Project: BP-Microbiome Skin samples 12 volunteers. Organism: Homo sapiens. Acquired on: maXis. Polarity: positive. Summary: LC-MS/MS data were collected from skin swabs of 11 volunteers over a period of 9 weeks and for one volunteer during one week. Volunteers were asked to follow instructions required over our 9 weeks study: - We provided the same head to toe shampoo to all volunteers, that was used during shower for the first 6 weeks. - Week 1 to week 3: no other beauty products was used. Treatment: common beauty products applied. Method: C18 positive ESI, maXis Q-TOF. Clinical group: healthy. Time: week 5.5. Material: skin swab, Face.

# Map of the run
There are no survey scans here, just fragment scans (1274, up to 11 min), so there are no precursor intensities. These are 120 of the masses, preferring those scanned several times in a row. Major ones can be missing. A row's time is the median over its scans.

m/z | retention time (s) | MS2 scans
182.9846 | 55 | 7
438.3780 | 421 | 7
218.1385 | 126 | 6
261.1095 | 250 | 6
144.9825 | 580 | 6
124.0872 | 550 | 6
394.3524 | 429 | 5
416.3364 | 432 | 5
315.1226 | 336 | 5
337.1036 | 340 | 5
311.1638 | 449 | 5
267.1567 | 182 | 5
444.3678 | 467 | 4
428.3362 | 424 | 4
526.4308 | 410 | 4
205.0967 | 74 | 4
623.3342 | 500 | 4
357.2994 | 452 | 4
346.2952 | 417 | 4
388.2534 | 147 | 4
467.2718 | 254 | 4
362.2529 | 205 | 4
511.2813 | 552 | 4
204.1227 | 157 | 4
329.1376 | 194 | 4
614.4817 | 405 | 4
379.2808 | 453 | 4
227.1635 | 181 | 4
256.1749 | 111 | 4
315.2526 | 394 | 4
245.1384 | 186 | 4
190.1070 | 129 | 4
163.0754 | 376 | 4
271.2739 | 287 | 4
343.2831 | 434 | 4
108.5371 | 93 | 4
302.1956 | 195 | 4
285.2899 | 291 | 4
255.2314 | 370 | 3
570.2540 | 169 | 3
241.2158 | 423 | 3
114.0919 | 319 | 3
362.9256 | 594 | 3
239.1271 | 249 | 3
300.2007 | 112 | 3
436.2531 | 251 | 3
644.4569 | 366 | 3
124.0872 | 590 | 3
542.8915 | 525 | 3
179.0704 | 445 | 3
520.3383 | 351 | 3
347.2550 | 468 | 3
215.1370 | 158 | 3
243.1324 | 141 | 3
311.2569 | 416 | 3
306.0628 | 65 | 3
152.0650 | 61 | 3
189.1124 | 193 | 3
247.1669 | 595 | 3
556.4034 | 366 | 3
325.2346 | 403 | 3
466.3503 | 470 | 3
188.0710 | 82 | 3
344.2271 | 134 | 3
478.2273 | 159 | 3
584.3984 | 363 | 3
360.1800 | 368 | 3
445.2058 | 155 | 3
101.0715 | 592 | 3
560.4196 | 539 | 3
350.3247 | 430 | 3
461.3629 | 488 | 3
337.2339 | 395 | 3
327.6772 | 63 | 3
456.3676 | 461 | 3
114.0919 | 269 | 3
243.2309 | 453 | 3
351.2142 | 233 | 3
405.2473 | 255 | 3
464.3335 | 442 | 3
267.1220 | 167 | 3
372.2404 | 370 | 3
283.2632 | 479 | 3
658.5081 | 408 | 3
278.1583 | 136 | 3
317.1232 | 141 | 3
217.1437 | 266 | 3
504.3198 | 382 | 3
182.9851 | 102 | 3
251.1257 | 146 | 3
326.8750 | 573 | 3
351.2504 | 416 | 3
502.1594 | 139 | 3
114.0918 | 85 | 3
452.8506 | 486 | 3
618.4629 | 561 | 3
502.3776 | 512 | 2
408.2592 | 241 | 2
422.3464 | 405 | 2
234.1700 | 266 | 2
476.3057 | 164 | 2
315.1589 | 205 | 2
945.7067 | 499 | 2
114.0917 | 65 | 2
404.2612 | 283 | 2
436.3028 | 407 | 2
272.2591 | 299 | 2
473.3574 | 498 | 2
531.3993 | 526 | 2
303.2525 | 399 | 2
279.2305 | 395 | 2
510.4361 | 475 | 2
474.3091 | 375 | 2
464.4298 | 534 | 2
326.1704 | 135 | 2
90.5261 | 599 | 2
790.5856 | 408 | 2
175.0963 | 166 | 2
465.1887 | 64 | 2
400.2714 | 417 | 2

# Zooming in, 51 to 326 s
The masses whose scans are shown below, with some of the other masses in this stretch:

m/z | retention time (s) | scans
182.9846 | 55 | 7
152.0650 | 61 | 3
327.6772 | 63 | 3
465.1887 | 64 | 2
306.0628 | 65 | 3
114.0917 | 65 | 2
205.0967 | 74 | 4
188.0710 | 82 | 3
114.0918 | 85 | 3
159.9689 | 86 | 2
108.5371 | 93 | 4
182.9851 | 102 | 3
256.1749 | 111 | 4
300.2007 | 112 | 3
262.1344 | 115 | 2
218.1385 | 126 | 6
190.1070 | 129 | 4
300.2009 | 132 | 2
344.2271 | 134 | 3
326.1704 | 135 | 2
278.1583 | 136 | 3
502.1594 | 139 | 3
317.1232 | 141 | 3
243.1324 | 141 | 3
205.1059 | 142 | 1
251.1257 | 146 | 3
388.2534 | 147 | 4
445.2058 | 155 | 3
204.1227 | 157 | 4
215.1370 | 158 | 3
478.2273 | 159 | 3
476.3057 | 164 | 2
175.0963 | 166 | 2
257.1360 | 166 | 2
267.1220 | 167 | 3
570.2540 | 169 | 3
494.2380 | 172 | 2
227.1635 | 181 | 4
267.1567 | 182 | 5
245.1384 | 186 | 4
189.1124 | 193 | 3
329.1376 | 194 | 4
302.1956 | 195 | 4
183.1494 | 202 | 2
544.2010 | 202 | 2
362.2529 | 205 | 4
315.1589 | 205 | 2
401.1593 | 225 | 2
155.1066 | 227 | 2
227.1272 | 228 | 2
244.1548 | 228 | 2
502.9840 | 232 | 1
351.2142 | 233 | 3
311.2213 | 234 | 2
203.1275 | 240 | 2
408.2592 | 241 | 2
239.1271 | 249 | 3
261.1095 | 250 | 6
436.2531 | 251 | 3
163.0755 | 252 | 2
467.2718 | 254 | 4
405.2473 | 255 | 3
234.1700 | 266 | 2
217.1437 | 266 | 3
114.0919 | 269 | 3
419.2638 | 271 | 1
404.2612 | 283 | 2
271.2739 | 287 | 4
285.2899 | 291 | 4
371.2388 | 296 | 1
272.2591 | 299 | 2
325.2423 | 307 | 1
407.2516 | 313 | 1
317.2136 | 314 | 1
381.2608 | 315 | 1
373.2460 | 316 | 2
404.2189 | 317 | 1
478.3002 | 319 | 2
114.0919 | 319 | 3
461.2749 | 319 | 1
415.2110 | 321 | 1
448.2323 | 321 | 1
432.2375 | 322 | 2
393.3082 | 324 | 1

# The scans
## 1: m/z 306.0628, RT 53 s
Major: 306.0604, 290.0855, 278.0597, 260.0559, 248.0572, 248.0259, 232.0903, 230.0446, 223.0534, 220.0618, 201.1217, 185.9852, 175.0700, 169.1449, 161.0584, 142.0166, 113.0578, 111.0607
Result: Losses from the precursor: CH2O2 to 260.0559, C3H2O3 to 220.0618.

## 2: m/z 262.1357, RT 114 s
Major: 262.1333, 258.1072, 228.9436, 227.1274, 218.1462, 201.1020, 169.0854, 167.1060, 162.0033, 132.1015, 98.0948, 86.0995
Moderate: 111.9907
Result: Losses from the precursor: CO2 to 218.1462. Small ions: 98.0948 C6H12N+.

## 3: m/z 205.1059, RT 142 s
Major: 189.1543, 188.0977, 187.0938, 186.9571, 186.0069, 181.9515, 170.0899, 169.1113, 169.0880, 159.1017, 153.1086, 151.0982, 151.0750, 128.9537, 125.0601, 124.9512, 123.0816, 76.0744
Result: Losses from the precursor: H2O to 187.0938, 3 H2O to 151.0750. Small ions: 76.0744 C3H10NO+.

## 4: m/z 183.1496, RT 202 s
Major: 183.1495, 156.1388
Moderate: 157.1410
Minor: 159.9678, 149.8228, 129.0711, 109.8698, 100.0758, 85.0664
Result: Ion C10H19N2O+, likely [M+H]+ of C10H18N2O; structure open. (p = 0.98).
Peak formulas, by exact mass: 156.1388 = C9H18NO+ loss of HCN; 183.1495 = C10H19N2O+ (precursor)

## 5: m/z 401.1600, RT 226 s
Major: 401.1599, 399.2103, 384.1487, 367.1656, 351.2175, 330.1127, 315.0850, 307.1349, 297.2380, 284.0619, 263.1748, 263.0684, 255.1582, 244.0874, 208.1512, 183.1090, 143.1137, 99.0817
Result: Tentative composition C22H25O7+. This scan alone may not settle the call. Some main peaks are unassigned, so the spectrum may be mixed.

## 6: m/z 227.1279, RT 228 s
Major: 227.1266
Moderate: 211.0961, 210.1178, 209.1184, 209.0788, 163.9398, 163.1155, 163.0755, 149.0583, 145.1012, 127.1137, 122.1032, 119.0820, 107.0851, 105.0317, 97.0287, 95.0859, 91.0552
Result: Composition C12H19O4+; not identified further.

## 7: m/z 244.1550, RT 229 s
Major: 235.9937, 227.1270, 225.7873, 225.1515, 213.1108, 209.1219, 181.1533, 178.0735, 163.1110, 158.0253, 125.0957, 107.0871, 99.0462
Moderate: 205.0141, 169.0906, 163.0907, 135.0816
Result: Tentative composition C12H22NO4+.

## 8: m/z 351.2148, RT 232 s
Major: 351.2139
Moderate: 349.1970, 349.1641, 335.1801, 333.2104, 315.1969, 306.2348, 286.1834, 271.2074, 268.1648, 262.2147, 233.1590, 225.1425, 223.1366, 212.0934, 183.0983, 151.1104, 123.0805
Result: Tentative composition C20H31O5+. This scan alone may not settle the call.

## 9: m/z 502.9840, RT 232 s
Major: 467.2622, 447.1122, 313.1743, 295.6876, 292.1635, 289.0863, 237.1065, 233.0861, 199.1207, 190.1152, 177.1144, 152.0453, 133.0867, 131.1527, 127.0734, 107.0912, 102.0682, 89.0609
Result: Small ions: 131.1527 C7H19N2+, 89.0609 C4H9O2+. Possible markers: 89.0609 (polyethylene glycol unit).

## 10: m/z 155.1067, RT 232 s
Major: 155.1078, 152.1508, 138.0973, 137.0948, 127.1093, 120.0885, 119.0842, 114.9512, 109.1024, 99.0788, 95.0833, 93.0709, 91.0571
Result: Composition C9H15O2+; not identified further. This scan alone may not settle the call.

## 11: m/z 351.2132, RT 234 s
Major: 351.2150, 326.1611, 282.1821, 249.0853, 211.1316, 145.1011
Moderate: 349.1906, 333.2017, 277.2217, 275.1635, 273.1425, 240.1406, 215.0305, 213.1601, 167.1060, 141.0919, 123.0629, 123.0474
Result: Tentative composition C20H31O5+. This scan alone may not settle the call.

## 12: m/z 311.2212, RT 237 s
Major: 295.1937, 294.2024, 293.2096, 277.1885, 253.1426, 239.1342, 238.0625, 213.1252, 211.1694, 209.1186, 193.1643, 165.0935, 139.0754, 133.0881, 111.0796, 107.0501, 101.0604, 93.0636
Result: Losses from the precursor: H2O to 293.2096. Small ions: 107.0501 C7H7O+.

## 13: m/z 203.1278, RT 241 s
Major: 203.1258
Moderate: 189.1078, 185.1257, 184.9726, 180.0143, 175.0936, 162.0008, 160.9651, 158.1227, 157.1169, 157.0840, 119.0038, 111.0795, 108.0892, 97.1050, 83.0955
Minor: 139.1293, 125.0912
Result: Composition C10H19O4+; not identified further. This scan alone may not settle the call.

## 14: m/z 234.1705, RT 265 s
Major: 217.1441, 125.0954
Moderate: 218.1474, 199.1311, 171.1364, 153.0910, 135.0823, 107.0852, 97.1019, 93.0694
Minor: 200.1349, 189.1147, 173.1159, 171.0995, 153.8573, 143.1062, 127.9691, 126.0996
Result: [M+NH4]+ of C11H20O4; best candidate, uncertain: azelaic acid monoethyl ester, CCOC(=O)CCCCCCCC(=O)O. (p = 0.65).
Chance of each structure for C11H20O4 [M+NH4]+: azelaic acid monoethyl ester, CCOC(=O)CCCCCCCC(=O)O 65%; something else 35%
Peak formulas, by exact mass: 93.0694 = C7H9+; 97.1019 = C7H13+; 107.0852 = C8H11+; 125.0954 = C8H13O+; 143.1062 = C8H15O2+ loss of C3H9NO2; 153.0910 = C9H13O2+; 171.1364 = C10H19O2+ loss of CH5NO2; 173.1159 = C9H17O3+ loss of C2H7NO; 199.1311 = C11H19O3+ loss of H2O + NH3; 217.1441 = C11H21O4+ loss of NH3

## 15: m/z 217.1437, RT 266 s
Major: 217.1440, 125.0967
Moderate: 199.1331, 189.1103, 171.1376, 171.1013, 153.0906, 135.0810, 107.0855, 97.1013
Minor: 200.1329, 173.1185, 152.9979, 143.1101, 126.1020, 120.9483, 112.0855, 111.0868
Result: Comes out with scan 14, and together they fit one molecule, C11H20O4, as [M+NH4]+ there and [M+H]+ here. The ion is then C11H21O4+.
Peak formulas, by exact mass: 97.1013 = C7H13+; 107.0855 = C8H11+; 125.0967 = C8H13O+ loss of C3H8O3; 135.0810 = C9H11O+; 153.0906 = C9H13O2+; 171.1013 = C9H15O3+ loss of C2H6O; 171.1376 = C10H19O2+ loss of CH2O2; 173.1185 = C9H17O3+ loss of C2H4O; 189.1103 = C9H17O4+ loss of C2H4; 199.1331 = C11H19O3+ loss of H2O; 217.1440 = C11H21O4+ (precursor)

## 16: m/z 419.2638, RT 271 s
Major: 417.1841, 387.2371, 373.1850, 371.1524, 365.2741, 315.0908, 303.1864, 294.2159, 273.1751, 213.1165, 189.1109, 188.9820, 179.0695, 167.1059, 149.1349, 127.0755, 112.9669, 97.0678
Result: Losses from the precursor: CH4O to 387.2371.

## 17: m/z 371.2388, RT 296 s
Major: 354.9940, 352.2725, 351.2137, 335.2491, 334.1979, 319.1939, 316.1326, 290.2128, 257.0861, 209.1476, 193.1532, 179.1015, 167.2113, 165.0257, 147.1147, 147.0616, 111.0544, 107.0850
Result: No annotation.

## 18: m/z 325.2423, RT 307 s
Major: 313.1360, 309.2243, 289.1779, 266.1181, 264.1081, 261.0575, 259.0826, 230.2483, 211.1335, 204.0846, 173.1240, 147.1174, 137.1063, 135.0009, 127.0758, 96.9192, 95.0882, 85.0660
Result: Small ions: 147.1174 C11H15+, 85.0660 C5H9O+.

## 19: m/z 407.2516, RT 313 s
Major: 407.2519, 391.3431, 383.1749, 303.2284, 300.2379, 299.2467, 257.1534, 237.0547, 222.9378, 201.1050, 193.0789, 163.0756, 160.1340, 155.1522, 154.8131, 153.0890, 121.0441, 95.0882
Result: Small ions: 160.1340 C8H18NO2+.

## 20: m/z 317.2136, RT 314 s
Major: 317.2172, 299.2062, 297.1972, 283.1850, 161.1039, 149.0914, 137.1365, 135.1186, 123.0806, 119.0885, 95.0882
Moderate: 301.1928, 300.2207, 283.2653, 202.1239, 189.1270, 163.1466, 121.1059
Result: Tentative composition C20H29O3+. The call may need more than this one scan. Some main peaks are unassigned, so the spectrum may be mixed.

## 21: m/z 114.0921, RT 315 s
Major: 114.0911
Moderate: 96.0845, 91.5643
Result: Composition C6H12NO+; not identified further. This scan alone may not settle the call.

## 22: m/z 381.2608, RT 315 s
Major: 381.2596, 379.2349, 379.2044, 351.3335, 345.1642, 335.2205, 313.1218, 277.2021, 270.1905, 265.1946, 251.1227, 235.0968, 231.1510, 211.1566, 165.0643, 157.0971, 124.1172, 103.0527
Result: Tentative composition C20H38NaO5+. This ion alone may not settle the call. Some main peaks are unassigned, so the spectrum may be mixed.

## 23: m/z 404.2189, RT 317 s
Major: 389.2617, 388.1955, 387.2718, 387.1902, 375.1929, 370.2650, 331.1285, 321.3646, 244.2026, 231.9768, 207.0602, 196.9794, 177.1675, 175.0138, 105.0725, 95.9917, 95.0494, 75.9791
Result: Ranked ion formulas (unconfirmed): C21H30N3O5+ 0.50. Losses from the precursor: NH3 to 387.1902.

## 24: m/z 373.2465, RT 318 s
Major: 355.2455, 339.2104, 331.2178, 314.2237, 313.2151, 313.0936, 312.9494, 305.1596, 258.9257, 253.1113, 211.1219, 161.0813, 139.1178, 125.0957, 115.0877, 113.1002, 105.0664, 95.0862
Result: Small ions: 115.0877 C5H11N2O+, 95.0862 C7H11+.

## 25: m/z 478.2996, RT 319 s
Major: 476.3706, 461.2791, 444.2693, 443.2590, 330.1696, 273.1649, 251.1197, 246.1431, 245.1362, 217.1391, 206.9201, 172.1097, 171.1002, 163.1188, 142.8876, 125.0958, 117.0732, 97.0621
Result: Losses from the precursor: H2O + NH3 to 443.2590.

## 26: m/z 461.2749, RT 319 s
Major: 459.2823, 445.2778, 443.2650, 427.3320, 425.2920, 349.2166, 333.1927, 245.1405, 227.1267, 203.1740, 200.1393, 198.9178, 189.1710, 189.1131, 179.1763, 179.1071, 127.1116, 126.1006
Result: Ranked ion formulas (unconfirmed): C24H37N4O5+ 0.11. Losses from the precursor: H2O to 443.2650.

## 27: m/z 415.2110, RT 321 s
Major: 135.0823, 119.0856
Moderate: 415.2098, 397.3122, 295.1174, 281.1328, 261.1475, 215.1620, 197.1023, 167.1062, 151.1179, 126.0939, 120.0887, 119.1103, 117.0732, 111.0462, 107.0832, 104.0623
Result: Ion C22H32NaO6+, likely [M+Na]+ of C22H32O6; structure open. (p = 0.80).
Chance of each structure for C22H32O6 [M+Na]+: CC(=O)OC1(C)C(OC(=O)C2(C)OC2C)CCC2(C)CC(=O)C(=C(C)C)CC21 31%; something else 69%
Peak formulas, by exact mass: 119.0856 = C9H11+; 167.1062 = C10H15O2+; 197.1023 = C7H17O6+; 215.1620 = C12H23O3+; 415.2098 = C22H32NaO6+ (precursor)

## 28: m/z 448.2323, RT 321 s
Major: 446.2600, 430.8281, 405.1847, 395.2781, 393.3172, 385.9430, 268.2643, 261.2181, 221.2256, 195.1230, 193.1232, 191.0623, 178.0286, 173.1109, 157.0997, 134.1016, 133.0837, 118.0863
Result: Tentative composition C24H34NO7+. This ion alone may not settle the call. Some main peaks are unassigned, so the spectrum may be mixed.

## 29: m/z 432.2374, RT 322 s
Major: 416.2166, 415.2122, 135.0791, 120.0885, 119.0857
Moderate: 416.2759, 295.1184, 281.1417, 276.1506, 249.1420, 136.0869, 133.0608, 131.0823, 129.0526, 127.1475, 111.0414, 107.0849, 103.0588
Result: Tentative composition C24H34NO6+. (p = 0.87).
Peak formulas, by exact mass: 107.0849 = C8H11+; 119.0857 = C9H11+; 127.1475 = C9H19+; 135.0791 = C9H11O+; 295.1184 = C15H19O6+; 415.2122 = C24H31O6+ loss of NH3

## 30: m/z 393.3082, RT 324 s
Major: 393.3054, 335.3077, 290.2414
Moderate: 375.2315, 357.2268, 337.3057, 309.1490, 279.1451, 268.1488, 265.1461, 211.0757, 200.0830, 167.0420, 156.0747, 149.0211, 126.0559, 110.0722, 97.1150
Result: Tentative composition C21H42N2NaO3+. This ion alone may not settle the call.

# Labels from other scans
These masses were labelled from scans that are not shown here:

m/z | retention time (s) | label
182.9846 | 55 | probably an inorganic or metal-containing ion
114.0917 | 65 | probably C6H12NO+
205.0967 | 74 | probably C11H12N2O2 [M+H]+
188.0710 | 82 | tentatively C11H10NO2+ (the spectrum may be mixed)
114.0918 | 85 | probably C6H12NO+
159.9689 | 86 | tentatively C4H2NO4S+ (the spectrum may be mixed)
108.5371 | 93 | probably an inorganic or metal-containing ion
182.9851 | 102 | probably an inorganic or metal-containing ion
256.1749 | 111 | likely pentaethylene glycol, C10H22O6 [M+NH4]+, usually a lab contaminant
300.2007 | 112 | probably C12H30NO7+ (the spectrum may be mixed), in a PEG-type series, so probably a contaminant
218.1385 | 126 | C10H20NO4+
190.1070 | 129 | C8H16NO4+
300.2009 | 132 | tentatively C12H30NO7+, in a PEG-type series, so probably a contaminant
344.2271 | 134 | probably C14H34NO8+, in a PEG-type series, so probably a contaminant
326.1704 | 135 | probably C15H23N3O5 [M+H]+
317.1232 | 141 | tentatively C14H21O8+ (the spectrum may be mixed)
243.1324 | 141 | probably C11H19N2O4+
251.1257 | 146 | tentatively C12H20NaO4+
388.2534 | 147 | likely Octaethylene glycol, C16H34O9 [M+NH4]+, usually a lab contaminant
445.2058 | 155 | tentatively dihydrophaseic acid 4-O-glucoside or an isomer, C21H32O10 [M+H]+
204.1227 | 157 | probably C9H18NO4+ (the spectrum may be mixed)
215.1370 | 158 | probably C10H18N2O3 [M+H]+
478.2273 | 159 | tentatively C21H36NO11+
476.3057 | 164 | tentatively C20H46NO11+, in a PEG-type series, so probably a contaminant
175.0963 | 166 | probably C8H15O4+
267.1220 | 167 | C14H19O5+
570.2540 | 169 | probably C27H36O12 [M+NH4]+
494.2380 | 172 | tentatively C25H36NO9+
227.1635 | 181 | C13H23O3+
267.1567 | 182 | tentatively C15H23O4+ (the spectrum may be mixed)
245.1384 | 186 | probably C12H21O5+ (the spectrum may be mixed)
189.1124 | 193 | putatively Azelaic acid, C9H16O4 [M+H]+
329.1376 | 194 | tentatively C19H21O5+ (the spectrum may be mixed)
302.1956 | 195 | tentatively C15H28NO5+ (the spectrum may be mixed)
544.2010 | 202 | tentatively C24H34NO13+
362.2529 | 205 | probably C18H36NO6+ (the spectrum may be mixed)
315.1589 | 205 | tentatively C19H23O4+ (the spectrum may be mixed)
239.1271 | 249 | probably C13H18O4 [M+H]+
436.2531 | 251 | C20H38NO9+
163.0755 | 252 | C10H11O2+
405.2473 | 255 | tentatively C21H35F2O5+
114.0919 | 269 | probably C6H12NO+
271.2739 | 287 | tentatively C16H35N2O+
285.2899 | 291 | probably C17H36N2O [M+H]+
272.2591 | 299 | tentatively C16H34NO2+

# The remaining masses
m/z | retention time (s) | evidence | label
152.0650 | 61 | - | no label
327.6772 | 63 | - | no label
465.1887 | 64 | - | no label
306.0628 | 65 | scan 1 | no label
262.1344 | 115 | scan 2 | no label
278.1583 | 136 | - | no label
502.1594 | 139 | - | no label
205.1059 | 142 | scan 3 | no label
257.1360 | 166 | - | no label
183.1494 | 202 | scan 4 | probably C10H18N2O [M+H]+
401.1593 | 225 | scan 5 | tentatively C22H25O7+ (the spectrum may be mixed)
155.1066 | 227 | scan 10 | probably C9H15O2+
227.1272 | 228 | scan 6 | probably C12H19O4+
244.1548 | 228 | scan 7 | tentatively C12H22NO4+
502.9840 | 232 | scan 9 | no label
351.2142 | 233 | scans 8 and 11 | tentatively C20H31O5+
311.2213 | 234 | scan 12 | no label
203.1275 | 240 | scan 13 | probably C10H19O4+
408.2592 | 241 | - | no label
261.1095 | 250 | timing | probably [M+Na]+ of the molecule that gives 239.1271 (C13H18O4)
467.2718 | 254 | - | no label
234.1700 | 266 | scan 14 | tentatively azelaic acid monoethyl ester, C11H20O4 [M+NH4]+
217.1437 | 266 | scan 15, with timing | probably [M+H]+ of the molecule that gives 234.1700 (tentatively azelaic acid monoethyl ester)
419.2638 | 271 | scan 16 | no label
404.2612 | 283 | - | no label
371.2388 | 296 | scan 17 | no label
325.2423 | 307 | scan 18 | no label
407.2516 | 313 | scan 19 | no label
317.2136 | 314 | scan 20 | tentatively C20H29O3+ (the spectrum may be mixed)
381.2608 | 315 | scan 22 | tentatively C20H38NaO5+ (the spectrum may be mixed)
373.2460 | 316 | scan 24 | no label
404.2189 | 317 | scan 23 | no label
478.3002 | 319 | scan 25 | no label
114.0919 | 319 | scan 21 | probably C6H12NO+
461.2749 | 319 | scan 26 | no label
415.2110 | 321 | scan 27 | probably C22H32O6 [M+Na]+
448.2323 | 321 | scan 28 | tentatively C24H34NO7+ (the spectrum may be mixed)
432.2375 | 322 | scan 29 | tentatively C24H34NO6+
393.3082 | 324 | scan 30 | tentatively C21H42N2NaO3+

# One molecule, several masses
- At 249 s, 2 masses probably come from one molecule, C13H18O4: 239.1271 [M+H]+ and 261.1095 [M+Na]+.
- At 266 s, 2 masses probably come from one molecule, tentatively azelaic acid monoethyl ester (C11H20O4): 234.1700 [M+NH4]+ and 217.1437 [M+H]+.